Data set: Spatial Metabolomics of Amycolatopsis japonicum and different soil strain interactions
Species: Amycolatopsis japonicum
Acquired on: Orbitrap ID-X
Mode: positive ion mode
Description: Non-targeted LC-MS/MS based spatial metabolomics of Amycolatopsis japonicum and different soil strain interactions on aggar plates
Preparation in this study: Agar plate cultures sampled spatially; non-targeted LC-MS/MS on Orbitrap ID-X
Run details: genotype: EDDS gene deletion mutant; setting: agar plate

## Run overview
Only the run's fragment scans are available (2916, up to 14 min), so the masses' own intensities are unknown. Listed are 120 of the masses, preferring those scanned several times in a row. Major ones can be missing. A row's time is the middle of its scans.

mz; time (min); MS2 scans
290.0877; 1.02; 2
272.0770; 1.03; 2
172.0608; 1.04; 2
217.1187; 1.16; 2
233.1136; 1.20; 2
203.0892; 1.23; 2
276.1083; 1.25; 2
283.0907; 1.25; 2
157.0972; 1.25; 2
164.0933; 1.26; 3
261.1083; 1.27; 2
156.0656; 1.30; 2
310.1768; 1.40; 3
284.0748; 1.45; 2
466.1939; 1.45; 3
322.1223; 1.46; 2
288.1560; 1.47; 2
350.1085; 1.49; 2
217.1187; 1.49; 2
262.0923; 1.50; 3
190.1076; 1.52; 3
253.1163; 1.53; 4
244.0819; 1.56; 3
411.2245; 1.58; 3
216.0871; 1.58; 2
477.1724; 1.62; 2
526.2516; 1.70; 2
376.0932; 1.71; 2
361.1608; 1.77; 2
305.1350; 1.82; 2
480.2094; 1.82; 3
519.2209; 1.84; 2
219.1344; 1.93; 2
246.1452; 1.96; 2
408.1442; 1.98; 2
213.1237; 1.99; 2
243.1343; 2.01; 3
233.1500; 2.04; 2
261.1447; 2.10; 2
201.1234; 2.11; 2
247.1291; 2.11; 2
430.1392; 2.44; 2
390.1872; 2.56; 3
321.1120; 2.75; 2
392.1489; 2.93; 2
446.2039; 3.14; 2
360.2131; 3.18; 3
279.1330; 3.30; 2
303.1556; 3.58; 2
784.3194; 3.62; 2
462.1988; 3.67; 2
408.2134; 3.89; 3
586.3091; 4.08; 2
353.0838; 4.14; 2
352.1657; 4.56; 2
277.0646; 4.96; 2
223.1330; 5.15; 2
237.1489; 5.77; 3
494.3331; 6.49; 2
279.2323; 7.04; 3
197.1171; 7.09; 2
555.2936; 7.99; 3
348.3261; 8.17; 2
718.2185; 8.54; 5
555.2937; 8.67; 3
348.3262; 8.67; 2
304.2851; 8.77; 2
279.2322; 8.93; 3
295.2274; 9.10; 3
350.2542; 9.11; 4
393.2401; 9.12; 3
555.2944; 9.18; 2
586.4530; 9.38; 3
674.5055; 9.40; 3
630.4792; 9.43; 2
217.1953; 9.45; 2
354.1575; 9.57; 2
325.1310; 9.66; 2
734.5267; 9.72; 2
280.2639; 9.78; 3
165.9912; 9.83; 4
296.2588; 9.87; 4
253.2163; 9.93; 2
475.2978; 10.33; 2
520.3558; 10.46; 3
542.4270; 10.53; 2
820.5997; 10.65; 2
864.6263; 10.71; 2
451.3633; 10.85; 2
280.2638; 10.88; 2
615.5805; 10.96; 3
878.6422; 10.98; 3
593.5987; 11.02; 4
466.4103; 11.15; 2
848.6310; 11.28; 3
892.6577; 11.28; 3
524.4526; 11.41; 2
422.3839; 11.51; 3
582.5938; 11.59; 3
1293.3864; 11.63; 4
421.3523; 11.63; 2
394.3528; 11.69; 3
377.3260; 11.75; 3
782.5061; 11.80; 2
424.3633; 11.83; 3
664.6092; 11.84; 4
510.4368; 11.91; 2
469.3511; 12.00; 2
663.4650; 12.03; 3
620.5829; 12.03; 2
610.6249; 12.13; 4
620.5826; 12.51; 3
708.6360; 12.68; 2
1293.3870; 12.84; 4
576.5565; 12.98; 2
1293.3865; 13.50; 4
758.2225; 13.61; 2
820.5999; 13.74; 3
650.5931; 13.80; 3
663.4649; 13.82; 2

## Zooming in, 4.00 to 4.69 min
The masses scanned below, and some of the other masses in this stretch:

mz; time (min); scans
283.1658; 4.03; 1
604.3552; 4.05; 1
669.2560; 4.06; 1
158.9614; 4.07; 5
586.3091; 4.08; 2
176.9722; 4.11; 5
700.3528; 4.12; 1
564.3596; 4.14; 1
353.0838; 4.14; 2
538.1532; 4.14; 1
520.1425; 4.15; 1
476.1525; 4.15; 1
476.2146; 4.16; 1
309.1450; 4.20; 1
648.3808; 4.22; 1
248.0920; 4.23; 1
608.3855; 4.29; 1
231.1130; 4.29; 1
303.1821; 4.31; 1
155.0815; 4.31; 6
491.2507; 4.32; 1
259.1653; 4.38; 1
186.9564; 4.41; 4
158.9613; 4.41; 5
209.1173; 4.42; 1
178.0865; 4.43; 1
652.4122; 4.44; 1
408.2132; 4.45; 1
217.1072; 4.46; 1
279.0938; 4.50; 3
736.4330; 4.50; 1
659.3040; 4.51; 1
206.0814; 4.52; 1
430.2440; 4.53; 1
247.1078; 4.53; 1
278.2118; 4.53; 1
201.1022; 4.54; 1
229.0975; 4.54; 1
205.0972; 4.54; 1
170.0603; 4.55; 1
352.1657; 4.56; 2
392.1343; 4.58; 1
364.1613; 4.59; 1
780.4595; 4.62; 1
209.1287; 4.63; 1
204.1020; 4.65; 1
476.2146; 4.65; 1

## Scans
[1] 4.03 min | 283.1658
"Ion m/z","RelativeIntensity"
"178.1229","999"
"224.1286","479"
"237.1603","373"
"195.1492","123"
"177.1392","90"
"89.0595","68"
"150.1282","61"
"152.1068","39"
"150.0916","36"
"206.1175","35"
Likely formula C14H22N2O4 ([M+H]+, ion C14H23N2O4+). Estimated probability 0.87. Class: Carboxylic acids and derivatives.
Peak formulas, by exact mass:
m/z 150.1282 C10H16N+ loss of C4H7NO4
m/z 177.1392 C11H17N2+ loss of C3H6O4
m/z 178.1229 C11H16NO+ loss of C3H7NO3
m/z 195.1492 C11H19N2O+ loss of C3H4O3
m/z 224.1286 C12H18NO3+ loss of C2H5NO
m/z 237.1603 C13H21N2O2+ loss of CH2O2

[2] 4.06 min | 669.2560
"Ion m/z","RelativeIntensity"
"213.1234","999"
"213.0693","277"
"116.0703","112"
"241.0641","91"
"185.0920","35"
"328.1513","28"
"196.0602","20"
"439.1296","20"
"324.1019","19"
Ion formula C28H41N6O11S+; adduct and structure open. Estimated probability 0.94.
Peak formulas, by exact mass:
m/z 116.0703 C5H10NO2+
m/z 213.1234 C10H17N2O3+

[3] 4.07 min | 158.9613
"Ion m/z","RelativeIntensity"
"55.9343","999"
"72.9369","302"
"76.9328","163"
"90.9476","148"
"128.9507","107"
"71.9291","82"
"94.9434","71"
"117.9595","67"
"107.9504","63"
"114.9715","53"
Reads as salt cluster ion. Estimated probability 0.80.

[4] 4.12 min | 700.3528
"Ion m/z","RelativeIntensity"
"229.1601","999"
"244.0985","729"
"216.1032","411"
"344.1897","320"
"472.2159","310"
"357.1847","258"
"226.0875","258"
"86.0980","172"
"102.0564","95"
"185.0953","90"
Not annotated.

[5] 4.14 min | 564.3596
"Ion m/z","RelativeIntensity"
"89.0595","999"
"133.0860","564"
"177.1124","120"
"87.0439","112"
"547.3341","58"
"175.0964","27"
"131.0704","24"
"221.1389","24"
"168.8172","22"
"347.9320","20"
Putatively dodecaethylene glycol (C24H50O13, [M+NH4]+): OCCOCCOCCOCCOCCOCCOCCOCCOCCOCCOCCOCCO Stereochemistry is not determined. (Organic oxygen compounds / Organooxygen compounds).
Peak formulas, by exact mass:
m/z 87.0439 C4H7O2+
m/z 89.0595 C4H9O2+ (piece *CCOCCO)
m/z 131.0704 C6H11O3+
m/z 133.0860 C6H13O3+ (piece *CCOCCOCCO)
m/z 175.0964 C8H15O4+
m/z 177.1124 C8H17O4+ (piece *CCOCCOCCOCCO)
m/z 221.1389 C10H21O5+ (piece *CCOCCOCCOCCOCCO)
m/z 547.3341 C24H51O13+ loss of NH3

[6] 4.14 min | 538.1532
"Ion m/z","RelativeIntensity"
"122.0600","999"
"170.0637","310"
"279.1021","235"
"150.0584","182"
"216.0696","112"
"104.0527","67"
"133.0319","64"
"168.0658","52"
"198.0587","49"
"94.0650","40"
Tentative formulas, best first: C28H28NO8S+, score 0.58. The first would be C28H27NO8S as [M+H]+. Assuming C28H28NO8S+: fragments: 279.1021 C18H15O3+, 216.0696 C9H14NO3S+, 198.0587 C9H12NO2S+, 170.0637 C8H12NOS+, 168.0658 C8H10NO3+, 150.0584 C5H12NO2S+, 133.0319 C5H9O2S+, 122.0600 C7H8NO+, 104.0527 C4H10NS+, 94.0650 C6H8N+.

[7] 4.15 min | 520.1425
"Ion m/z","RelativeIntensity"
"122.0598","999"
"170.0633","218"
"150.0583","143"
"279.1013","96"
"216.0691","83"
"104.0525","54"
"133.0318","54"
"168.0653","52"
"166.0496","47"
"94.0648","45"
Tentative composition C20H30N3O9S2+. Estimated probability 0.51.
Peak formulas, by exact mass:
m/z 94.0648 C6H8N+
m/z 104.0525 C4H10NS+
m/z 122.0598 C7H8NO+
m/z 133.0318 C5H9O2S+
m/z 150.0583 C5H12NO2S+
m/z 166.0496 C8H8NO3+
m/z 168.0653 C8H10NO3+
m/z 170.0633 C8H12NOS+
m/z 216.0691 C9H14NO3S+

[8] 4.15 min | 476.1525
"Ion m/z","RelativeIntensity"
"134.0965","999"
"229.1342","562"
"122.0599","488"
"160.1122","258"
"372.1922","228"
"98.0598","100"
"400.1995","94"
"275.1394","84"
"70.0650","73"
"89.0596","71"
Small ions: 160.1122 C11H14N+, 134.0965 C9H12N+, 122.0599 C7H8NO+, 98.0598 C5H8NO+, 89.0596 C4H9O2+, 70.0650 C4H8N+.

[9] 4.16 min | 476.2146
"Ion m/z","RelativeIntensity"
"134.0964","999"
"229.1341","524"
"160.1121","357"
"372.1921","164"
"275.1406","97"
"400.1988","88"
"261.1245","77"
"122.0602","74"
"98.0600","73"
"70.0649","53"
Small ions: 160.1121 C11H14N+, 134.0964 C9H12N+, 122.0602 C7H8NO+, 98.0600 C5H8NO+, 70.0649 C4H8N+.

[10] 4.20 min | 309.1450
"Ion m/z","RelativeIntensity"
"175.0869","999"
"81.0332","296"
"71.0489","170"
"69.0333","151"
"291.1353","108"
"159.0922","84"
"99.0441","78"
Likely formula C15H20N2O5 ([M+H]+, ion C15H21N2O5+). Estimated probability 0.96. Class: Diazanaphthalenes.
Peak formulas, by exact mass:
m/z 69.0333 C4H5O+
m/z 71.0489 C4H7O+
m/z 81.0332 C5H5O+
m/z 99.0441 C5H7O2+
m/z 159.0922 C10H11N2+ loss of C5H10O5
m/z 175.0869 C10H11N2O+ loss of C5H10O4
Possible structures for C15H20N2O5 [M+H]+ (probability):
0.44 Cc1cc2ncc(=O)n(CC(O)C(O)C(O)CO)c2cc1C
0.56 none of these

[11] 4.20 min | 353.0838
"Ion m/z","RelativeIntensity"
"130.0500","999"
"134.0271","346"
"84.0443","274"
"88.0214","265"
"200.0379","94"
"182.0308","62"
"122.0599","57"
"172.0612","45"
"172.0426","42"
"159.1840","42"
Tentative composition C12H21N2O6S2+. Estimated probability 0.62.
Peak formulas, by exact mass:
m/z 84.0443 C4H6NO+
m/z 88.0214 C3H6NS+
m/z 122.0599 C7H8NO+
m/z 130.0500 C5H8NO3+
m/z 134.0271 C4H8NO2S+
m/z 172.0426 C7H10NO2S+ loss of C5H11NO4S
m/z 172.0612 C7H10NO4+ loss of C5H11NO2S2
m/z 182.0308 C5H12NO2S2+ loss of C7H9NO4
m/z 200.0379 C8H10NO3S+ loss of C4H11NO3S
Possible structures for C12H20N2O6S2 [M+H]+ (probability):
0.10 CSCSCC(NC(=O)CCC(NC(C)=O)C(=O)O)C(=O)O (in silico)
0.90 none of these

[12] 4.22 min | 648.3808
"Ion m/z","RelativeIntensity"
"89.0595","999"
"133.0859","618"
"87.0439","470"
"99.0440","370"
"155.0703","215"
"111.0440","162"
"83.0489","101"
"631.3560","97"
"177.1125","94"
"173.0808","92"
Likely formula C28H54O15 ([M+NH4]+, ion C28H58NO15+). Estimated probability 0.97.
Peak formulas, by exact mass:
m/z 83.0489 C5H7O+
m/z 87.0439 C4H7O2+
m/z 89.0595 C4H9O2+
m/z 99.0440 C5H7O2+
m/z 111.0440 C6H7O2+
m/z 133.0859 C6H13O3+
m/z 155.0703 C8H11O3+
m/z 173.0808 C8H13O4+
m/z 177.1125 C8H17O4+
Possible structures for C28H54O15 [M+NH4]+ (probability):
0.14 OCCOCCOCCOCCOCCOCCOC1COC2C(OCCOCCOCCOCCOCCO)COC12 (in silico)
0.86 none of these

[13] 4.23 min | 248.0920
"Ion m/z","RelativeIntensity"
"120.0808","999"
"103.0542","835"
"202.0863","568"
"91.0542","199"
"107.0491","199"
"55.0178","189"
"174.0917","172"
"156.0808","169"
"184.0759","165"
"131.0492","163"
Tentatively N-succinyl-phenylalanine, O=C(O)CCC(=O)NC(Cc1ccccc1)C(=O)O (C13H15NO5, [M+H-H2O]+). Estimated probability 0.53.
Peak formulas, by exact mass:
m/z 55.0178 C3H3O+ loss of C10H11NO3
m/z 91.0542 C7H7+ loss of C6H7NO4
m/z 103.0542 C8H7+ loss of C5H7NO4
m/z 107.0491 C7H7O+ loss of C6H7NO3
m/z 120.0808 C8H10N+ loss of C5H4O4
m/z 131.0492 C9H7O+ loss of C4H7NO3
m/z 156.0808 C11H10N+ loss of C2H4O4
m/z 174.0917 C11H12NO+ loss of C2H2O3
m/z 184.0759 C12H10NO+ loss of CH2O2 + H2O
m/z 202.0863 C12H12NO2+ loss of CH2O2
Possible structures (probability):
0.53 N-succinyl-phenylalanine, O=C(O)CCC(=O)NC(Cc1ccccc1)C(=O)O as [M+H-H2O]+
0.10 2-(2,5-dioxopyrrolidin-1-yl)-3-phenylpropanoic acid, O=C(O)C(Cc1ccccc1)N1C(=O)CCC1=O as [M+H]+
0.37 none of these

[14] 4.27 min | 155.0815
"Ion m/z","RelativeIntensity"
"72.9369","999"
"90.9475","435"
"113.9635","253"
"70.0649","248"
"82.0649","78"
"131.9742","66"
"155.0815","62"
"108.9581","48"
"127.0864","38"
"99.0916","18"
Tentative composition C7H11N2O2+. Some main peaks are unassigned, so the spectrum may be mixed.

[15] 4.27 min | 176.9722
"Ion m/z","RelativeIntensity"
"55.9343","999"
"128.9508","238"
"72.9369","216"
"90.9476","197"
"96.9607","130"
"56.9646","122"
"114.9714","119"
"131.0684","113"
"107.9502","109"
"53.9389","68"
Reads as inorganic or metal-containing ion. Estimated probability 0.80.

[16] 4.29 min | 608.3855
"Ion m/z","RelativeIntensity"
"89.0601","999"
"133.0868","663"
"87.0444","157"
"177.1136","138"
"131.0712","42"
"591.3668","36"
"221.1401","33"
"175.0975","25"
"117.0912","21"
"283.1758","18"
Best structure, with high confidence: HO-PEG13-OH, OCCOCCOCCOCCOCCOCCOCCOCCOCCOCCOCCOCCOCCO (C26H54O14, [M+NH4]+). Estimated probability 0.97. Class: Organooxygen compounds.
Peak formulas, by exact mass:
m/z 87.0444 C4H7O2+
m/z 89.0601 C4H9O2+ (piece *CCOCCO)
m/z 133.0868 C6H13O3+ (piece *CCOCCOCCO)
Possible structures for C26H54O14 [M+NH4]+ (probability):
0.97 HO-PEG13-OH, OCCOCCOCCOCCOCCOCCOCCOCCOCCOCCOCCOCCOCCO
0.03 none of these

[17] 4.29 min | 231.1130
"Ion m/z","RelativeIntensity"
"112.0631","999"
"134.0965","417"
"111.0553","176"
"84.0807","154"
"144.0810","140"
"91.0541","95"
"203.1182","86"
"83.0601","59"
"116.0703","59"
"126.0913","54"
Ion formula C13H15N2O2+; adduct and structure open. Estimated probability 1.00.
Peak formulas, by exact mass:
m/z 83.0601 C4H7N2+ loss of C9H8O2
m/z 84.0807 C5H10N+ loss of C8H5NO2
m/z 91.0541 C7H7+ loss of C6H8N2O2
m/z 111.0553 C5H7N2O+ loss of C8H8O
m/z 116.0703 C5H10NO2+ loss of C8H5N
m/z 126.0913 C7H12NO+ loss of C6H3NO
m/z 134.0965 C9H12N+ loss of C4H3NO2
m/z 144.0810 C10H10N+ loss of C3H5NO2
m/z 203.1182 C12H15N2O+ loss of CO

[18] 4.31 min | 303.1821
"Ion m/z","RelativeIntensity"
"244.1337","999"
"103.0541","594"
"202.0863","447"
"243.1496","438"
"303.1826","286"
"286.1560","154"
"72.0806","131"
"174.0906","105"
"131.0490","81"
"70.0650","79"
Formula C16H22N4O2 ([M+H]+), rings plus double bonds: 8. No structure assigned.
Peak formulas, by exact mass:
m/z 70.0650 C4H8N+
m/z 72.0806 C4H10N+
m/z 103.0541 C8H7+
m/z 131.0490 C9H7O+ loss of C7H16N4O
m/z 174.0906 C11H12NO+ loss of C5H11N3O
m/z 202.0863 C12H12NO2+ loss of C4H11N3
m/z 243.1496 C15H19N2O+ loss of CH4N2O
m/z 244.1337 C15H18NO2+ loss of CH5N3
m/z 303.1826 C16H23N4O2+ precursor

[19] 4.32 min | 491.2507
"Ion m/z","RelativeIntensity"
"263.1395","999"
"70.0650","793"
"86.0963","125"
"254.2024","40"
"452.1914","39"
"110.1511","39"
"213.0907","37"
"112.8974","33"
Likely formula C24H34N4O7 ([M+H]+, ion C24H35N4O7+). Estimated probability 0.97.
Peak formulas, by exact mass:
m/z 70.0650 C4H8N+
m/z 86.0963 C5H12N+
m/z 263.1395 C14H19N2O3+
Possible structures for C24H34N4O7 [M+H]+ (probability):
0.17 CC(C)C(NC(=O)C(N)CCC(=O)O)C(=O)N1CCCC1C(=O)NC(Cc1ccccc1)C(=O)O (in silico)
0.10 CCC(C)C(NC(=O)C(N)CC(=O)O)C(=O)N1CCCC1C(=O)NC(Cc1ccccc1)C(=O)O
0.73 none of these

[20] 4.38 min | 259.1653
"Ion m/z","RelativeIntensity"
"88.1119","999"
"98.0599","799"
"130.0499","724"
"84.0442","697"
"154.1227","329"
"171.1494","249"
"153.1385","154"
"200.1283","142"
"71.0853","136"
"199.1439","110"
Likely formula C12H22N2O4 ([M+H]+, ion C12H23N2O4+). Estimated probability 0.99. Class: Carboxylic acids and derivatives.
Peak formulas, by exact mass:
m/z 71.0853 C5H11+ loss of C7H12N2O4
m/z 84.0442 C4H6NO+ loss of C8H17NO3
m/z 88.1119 C5H14N+ loss of C7H9NO4
m/z 98.0599 C5H8NO+ loss of C7H15NO3
m/z 130.0499 C5H8NO3+ loss of C7H15NO
m/z 153.1385 C9H17N2+ loss of C3H6O4
m/z 154.1227 C9H16NO+ loss of C3H7NO3
m/z 171.1494 C9H19N2O+ loss of C3H4O3
m/z 199.1439 C10H19N2O2+ loss of C2H4O2
m/z 200.1283 C10H18NO3+ loss of C2H5NO
Possible structures for C12H22N2O4 [M+H]+ (probability):
0.09 CCCCCNC(=O)CCC(NC(C)=O)C(=O)O (in silico)
0.04 CC(=O)NC(CCC(=O)NCCC(C)C)C(=O)O (in silico)
0.87 none of these

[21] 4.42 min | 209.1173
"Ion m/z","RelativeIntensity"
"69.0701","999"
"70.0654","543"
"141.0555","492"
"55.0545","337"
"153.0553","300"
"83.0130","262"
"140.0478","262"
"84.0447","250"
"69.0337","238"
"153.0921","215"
Mass differences fit C4H8 to 153.0553, C5H8 to 141.0555. Small ions: 83.0130 C4H3O2+, 70.0654 C4H8N+, 69.0701 C5H9+, 69.0337 C4H5O+, 55.0545 C4H7+.

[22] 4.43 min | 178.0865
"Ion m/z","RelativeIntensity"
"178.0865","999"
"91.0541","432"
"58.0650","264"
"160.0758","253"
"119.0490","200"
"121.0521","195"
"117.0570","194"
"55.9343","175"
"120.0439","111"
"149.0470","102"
Ion formula C10H12NO2+; adduct and structure open. Estimated probability 0.99.
Peak formulas, by exact mass:
m/z 58.0650 C3H8N+ loss of C7H4O2
m/z 91.0541 C7H7+ loss of C3H5NO2
m/z 117.0570 C8H7N+•
m/z 119.0490 C8H7O+ loss of C2H5NO
m/z 120.0439 C7H6NO+ loss of C3H6O
m/z 121.0521 C7H7NO+•
m/z 149.0470 C8H7NO2+•
m/z 160.0758 C10H10NO+ loss of H2O
m/z 178.0865 C10H12NO2+ precursor

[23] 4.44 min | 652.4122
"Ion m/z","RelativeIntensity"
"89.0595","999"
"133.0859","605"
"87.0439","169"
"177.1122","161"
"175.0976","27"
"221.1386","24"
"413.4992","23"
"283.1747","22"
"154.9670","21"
C28H58O15, [M+NH4]+: HO-PEG14-OH or an isomer (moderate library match). OCCOCCOCCOCCOCCOCCOCCOCCOCCOCCOCCOCCOCCOCCO.
Peak formulas, by exact mass:
m/z 87.0439 C4H7O2+
m/z 89.0595 C4H9O2+
m/z 133.0859 C6H13O3+
m/z 177.1122 C8H17O4+
m/z 221.1386 C10H21O5+

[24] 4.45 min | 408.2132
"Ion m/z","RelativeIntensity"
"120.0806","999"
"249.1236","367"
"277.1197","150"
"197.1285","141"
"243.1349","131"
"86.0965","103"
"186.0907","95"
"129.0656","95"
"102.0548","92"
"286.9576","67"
Likely formula C20H29N3O6 ([M+H]+, ion C20H30N3O6+). Estimated probability 0.98. Class: Polypeptides.
Peak formulas, by exact mass:
m/z 86.0965 C5H12N+
m/z 102.0548 C4H8NO2+
m/z 120.0806 C8H10N+
m/z 129.0656 C5H9N2O2+
m/z 186.0907 C12H12NO+
m/z 197.1285 C10H17N2O2+
m/z 249.1236 C13H17N2O3+ loss of C7H13NO3
m/z 277.1197 C17H15N3O+•

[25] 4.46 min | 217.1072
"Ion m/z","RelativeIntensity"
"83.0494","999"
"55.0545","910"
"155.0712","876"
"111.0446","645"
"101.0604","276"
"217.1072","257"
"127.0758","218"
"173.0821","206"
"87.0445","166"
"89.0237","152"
Likely formula C10H16O5 ([M+H]+, ion C10H17O5+). Estimated probability 0.88.
Peak formulas, by exact mass:
m/z 55.0545 C4H7+ loss of C6H10O5
m/z 83.0494 C5H7O+ loss of C5H10O4
m/z 87.0445 C4H7O2+ loss of C6H10O3
m/z 89.0237 C3H5O3+ loss of C7H12O2
m/z 101.0604 C5H9O2+ loss of C5H8O3
m/z 111.0446 C6H7O2+ loss of C4H10O3
m/z 127.0758 C7H11O2+ loss of C3H6O3
m/z 217.1072 C10H17O5+ precursor

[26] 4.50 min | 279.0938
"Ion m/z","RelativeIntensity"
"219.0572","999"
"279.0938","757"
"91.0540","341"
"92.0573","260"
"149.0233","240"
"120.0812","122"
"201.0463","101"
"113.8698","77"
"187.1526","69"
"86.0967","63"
Mass differences fit C6H6 to 201.0463. Small ions: 120.0812 C8H10N+, 91.0540 C7H7+, 86.0967 C5H12N+.

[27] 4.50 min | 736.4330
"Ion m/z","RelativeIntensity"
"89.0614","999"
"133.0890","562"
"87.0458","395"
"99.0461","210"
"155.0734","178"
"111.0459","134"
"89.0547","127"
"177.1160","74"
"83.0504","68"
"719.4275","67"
Tentative composition C32H66NO17+. This scan alone may not settle the call. Some main peaks are unassigned, so the spectrum may be mixed.

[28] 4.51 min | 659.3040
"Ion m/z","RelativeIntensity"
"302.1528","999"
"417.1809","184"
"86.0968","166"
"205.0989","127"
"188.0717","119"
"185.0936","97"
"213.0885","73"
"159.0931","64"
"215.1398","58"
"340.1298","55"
Likely formula C31H42N6O10 ([M+H]+, ion C31H43N6O10+). Estimated probability 1.00. Class: Polypeptides.
Peak formulas, by exact mass:
m/z 86.0968 C5H12N+
m/z 213.0885 C10H9N6+
m/z 215.1398 C10H19N2O3+
m/z 302.1528 C21H20NO+
m/z 340.1298 C18H18N3O4+
m/z 417.1809 C25H25N2O4+

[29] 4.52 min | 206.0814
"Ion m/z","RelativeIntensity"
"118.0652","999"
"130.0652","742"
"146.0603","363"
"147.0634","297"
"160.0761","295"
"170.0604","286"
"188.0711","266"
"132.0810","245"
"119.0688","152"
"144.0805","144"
C11H11NO3, seen as [M+H]+. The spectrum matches Indolelactic acid, C(c1c[nH]c2ccccc12)C(O)C(=O)O (MSI level 2). Stereochemistry is not determined. (Organoheterocyclic compounds / Indoles and derivatives).
Peak formulas, by exact mass:
m/z 118.0652 C8H8N+ (piece *c1c[nH]c2ccccc12)
m/z 130.0652 C9H8N+ indolylmethyl (quinolinium)
m/z 132.0810 C9H10N+ (piece *Cc1c[nH]c2ccccc12)
m/z 144.0805 C10H10N+ loss of CH2O3
m/z 146.0603 C9H8NO+ loss of C2H4O2
m/z 160.0761 C10H10NO+ loss of CH2O2
m/z 170.0604 C11H8NO+ loss of 2 H2O
m/z 188.0711 C11H10NO2+ loss of H2O

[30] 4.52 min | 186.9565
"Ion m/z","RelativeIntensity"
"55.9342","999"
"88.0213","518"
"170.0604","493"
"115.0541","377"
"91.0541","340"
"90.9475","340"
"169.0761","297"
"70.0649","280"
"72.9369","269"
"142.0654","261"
Reads as inorganic or metal-containing ion. Estimated probability 0.80.

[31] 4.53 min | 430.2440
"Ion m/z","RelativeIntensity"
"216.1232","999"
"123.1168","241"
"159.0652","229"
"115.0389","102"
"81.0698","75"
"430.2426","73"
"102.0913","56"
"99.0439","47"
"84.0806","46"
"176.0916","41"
Ion formula C21H36NO8+; adduct and structure open. Estimated probability 0.99. Class: Carboxylic acids and derivatives.
Peak formulas, by exact mass:
m/z 81.0698 C6H9+
m/z 84.0806 C5H10N+
m/z 99.0439 C5H7O2+
m/z 102.0913 C5H12NO+
m/z 115.0389 C5H7O3+
m/z 123.1168 C9H15+
m/z 159.0652 C7H11O4+
m/z 176.0916 C7H14NO4+
m/z 216.1232 C10H18NO4+
m/z 430.2426 C21H36NO8+ precursor

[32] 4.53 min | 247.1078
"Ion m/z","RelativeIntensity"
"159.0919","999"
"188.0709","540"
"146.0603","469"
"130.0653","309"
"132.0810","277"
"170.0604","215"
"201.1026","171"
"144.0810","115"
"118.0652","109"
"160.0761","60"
[M+H]+ of N-Acetyltryptophan (C13H14N2O3); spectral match. N(=C(C)O)C(Cc1c[nH]c2ccccc12)C(=O)O. Belongs to Organic acids and derivatives > Carboxylic acids and derivatives.
Peak formulas, by exact mass:
m/z 118.0652 C8H8N+ (piece *c1c[nH]c2ccccc12)
m/z 130.0653 C9H8N+ indolylmethyl (quinolinium)
m/z 132.0810 C9H10N+ (piece *Cc1c[nH]c2ccccc12)
m/z 144.0810 C10H10N+ loss of C3H5NO3
m/z 146.0603 C9H8NO+ loss of C4H7NO2
m/z 159.0919 C10H11N2+ tryptophan immonium
m/z 160.0761 C10H10NO+ loss of C3H5NO2
m/z 170.0604 C11H8NO+ loss of C2H7NO2
m/z 188.0709 C11H10NO2+ (piece *C(Cc1c[nH]c2ccccc12)C(=O)O)
m/z 201.1026 C12H13N2O+ loss of CH2O2

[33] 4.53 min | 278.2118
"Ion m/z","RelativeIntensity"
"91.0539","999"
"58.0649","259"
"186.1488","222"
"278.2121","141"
Likely formula C17H28NO2 ([M]+, ion C17H28NO2+). Estimated probability 0.91. Class: Benzene and substituted derivatives.
Peak formulas, by exact mass:
m/z 58.0649 C3H8N+
m/z 91.0539 C7H7+ loss of C10H21NO2
m/z 186.1488 C10H20NO2+ loss of C7H8
m/z 278.2121 C17H28NO2+ precursor
Possible structures for C17H28NO2 [M]+ (probability):
0.24 C[N+](C)(CCCCCCCC(=O)O)Cc1ccccc1 (in silico)
0.76 none of these

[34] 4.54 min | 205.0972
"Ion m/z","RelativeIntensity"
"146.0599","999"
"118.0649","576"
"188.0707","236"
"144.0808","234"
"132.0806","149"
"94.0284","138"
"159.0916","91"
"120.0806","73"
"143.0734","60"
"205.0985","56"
Likely formula C11H12N2O2 ([M+H]+, ion C11H13N2O2+). Estimated probability 0.96. Class: Indoles and derivatives.
Peak formulas, by exact mass:
m/z 94.0284 C5H4NO+ loss of C6H9NO
m/z 118.0649 C8H8N+ loss of C3H5NO2
m/z 120.0806 C8H10N+ loss of C3H3NO2
m/z 132.0806 C9H10N+ loss of C2H3NO2
m/z 144.0808 C10H10N+ loss of CH3NO2
m/z 146.0599 C9H8NO+ loss of C2H5NO
m/z 159.0916 C10H11N2+ loss of CH2O2
m/z 188.0707 C11H10NO2+ loss of NH3
m/z 205.0985 C11H13N2O2+ precursor

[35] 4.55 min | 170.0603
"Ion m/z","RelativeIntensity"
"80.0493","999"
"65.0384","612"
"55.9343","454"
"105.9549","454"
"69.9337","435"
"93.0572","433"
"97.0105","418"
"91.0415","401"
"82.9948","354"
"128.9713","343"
Tentative composition C11H8NO+. Possibly formed in the source.

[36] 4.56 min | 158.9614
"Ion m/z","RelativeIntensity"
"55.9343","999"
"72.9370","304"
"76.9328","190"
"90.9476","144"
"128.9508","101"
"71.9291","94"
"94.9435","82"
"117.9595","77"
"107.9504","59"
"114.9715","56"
Reads as salt cluster ion. Estimated probability 0.80.

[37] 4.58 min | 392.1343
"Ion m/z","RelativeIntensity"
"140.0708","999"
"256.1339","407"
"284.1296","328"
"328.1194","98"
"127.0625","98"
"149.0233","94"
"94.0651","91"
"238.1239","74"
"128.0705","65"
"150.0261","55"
Small ions: 140.0708 C7H10NO2+, 128.0705 C6H10NO2+, 94.0651 C6H8N+.

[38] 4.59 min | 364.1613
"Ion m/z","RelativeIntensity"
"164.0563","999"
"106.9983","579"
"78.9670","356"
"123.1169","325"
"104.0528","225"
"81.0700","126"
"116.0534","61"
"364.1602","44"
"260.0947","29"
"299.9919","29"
Tentative formulas, best first: C16H30NO4S2+, score 0.80. The first would be C16H29NO4S2 as [M+H]+. Assuming C16H30NO4S2+: assigned product ions: 164.0563 C6H14NS2+, 123.1169 C9H15+, 116.0534 C5H10NS+, 106.9983 C3H7S2+, 104.0528 C4H10NS+, 81.0700 C6H9+, 78.9670 CH3S2+.

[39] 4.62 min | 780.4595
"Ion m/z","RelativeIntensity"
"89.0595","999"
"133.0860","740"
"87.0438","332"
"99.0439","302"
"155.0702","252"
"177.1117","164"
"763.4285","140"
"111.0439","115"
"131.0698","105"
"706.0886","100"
Small ions: 155.0702 C8H11O3+, 133.0860 C6H13O3+, 131.0698 C6H11O3+, 111.0439 C6H7O2+, 99.0439 C5H7O2+, 89.0595 C4H9O2+, 87.0438 C4H7O2+.

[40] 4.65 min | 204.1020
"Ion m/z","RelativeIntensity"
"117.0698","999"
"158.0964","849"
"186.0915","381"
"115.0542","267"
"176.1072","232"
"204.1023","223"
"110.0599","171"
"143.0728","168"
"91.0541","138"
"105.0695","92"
Ion formula C12H14NO2+; adduct and structure open. Estimated probability 0.99.
Peak formulas, by exact mass:
m/z 91.0541 C7H7+ loss of C5H7NO2
m/z 105.0695 C8H9+ loss of C4H5NO2
m/z 110.0599 C6H8NO+ loss of C6H6O
m/z 115.0542 C9H7+ loss of C3H7NO2
m/z 117.0698 C9H9+ loss of C3H5NO2
m/z 143.0728 C10H9N+•
m/z 158.0964 C11H12N+ loss of CH2O2
m/z 176.1072 C11H14NO+ loss of CO
m/z 186.0915 C12H12NO+ loss of H2O
m/z 204.1023 C12H14NO2+ precursor

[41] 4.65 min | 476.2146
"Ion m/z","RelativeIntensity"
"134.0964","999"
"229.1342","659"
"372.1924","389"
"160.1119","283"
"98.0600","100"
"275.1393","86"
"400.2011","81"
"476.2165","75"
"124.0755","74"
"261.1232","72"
Small ions: 160.1119 C11H14N+, 134.0964 C9H12N+, 124.0755 C7H10NO+, 98.0600 C5H8NO+.

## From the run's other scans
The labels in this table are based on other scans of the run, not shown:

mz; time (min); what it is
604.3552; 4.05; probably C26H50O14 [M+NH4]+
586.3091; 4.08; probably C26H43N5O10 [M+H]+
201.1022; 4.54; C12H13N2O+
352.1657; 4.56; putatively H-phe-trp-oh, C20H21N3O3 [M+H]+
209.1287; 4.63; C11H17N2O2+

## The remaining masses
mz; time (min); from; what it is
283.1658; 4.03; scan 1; probably C14H22N2O4 [M+H]+
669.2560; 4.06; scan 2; C28H41N6O11S+
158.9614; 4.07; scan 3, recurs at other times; probably a salt cluster ion (perhaps background, or a peak's tail)
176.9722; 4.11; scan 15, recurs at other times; probably an inorganic or metal-containing ion (perhaps background, or a peak's tail)
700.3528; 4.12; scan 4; unlabelled
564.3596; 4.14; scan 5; putatively dodecaethylene glycol, C24H50O13 [M+NH4]+, usually a lab contaminant
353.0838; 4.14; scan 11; tentatively C12H21N2O6S2+
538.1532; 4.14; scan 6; unlabelled
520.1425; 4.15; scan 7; tentatively C20H30N3O9S2+
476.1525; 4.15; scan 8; unlabelled
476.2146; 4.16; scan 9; unlabelled
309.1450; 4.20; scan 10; probably C15H20N2O5 [M+H]+
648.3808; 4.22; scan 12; probably C28H54O15 [M+NH4]+
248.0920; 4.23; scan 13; tentatively N-succinyl-phenylalanine, C13H15NO5 [M+H-H2O]+
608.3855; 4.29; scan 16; HO-PEG13-OH, C26H54O14 [M+NH4]+, usually a lab contaminant
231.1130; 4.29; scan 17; C13H15N2O2+
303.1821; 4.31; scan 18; probably C16H22N4O2 [M+H]+
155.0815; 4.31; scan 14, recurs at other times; tentatively C7H11N2O2+ (the spectrum may be mixed) (perhaps background, or a peak's tail)
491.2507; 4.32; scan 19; probably C24H34N4O7 [M+H]+
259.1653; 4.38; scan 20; probably C12H22N2O4 [M+H]+
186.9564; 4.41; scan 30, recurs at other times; probably an inorganic or metal-containing ion (perhaps background, or a peak's tail)
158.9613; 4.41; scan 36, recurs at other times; probably a salt cluster ion (perhaps background, or a peak's tail)
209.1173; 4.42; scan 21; unlabelled
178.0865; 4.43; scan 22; C10H12NO2+
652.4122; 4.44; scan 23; tentatively HO-PEG14-OH or an isomer, C28H58O15 [M+NH4]+, usually a lab contaminant
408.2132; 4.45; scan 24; probably C20H29N3O6 [M+H]+
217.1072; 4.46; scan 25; probably C10H16O5 [M+H]+
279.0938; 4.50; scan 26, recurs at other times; unlabelled (perhaps background, or a peak's tail)
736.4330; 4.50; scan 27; tentatively C32H66NO17+ (the spectrum may be mixed)
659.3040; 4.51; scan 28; probably C31H42N6O10 [M+H]+
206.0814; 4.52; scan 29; putatively Indolelactic acid, C11H11NO3 [M+H]+
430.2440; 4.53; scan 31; C21H36NO8+
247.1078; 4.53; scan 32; putatively N-Acetyltryptophan, C13H14N2O3 [M+H]+
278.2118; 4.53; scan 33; probably C17H28NO2 [M]+
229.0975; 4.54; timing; probably [M+H-H2O]+ of the molecule that gives 247.1078 (putatively N-Acetyltryptophan)
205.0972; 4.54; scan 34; probably C11H12N2O2 [M+H]+
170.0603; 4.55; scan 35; tentatively C11H8NO+
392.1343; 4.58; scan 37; unlabelled
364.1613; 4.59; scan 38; unlabelled
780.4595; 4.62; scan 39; unlabelled
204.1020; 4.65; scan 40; C12H14NO2+
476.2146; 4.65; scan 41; unlabelled

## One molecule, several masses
- At 4.53 min, 2 masses probably come from one molecule, putatively N-Acetyltryptophan (C13H14N2O3): 247.1078 [M+H]+ and 229.0975 [M+H-H2O]+.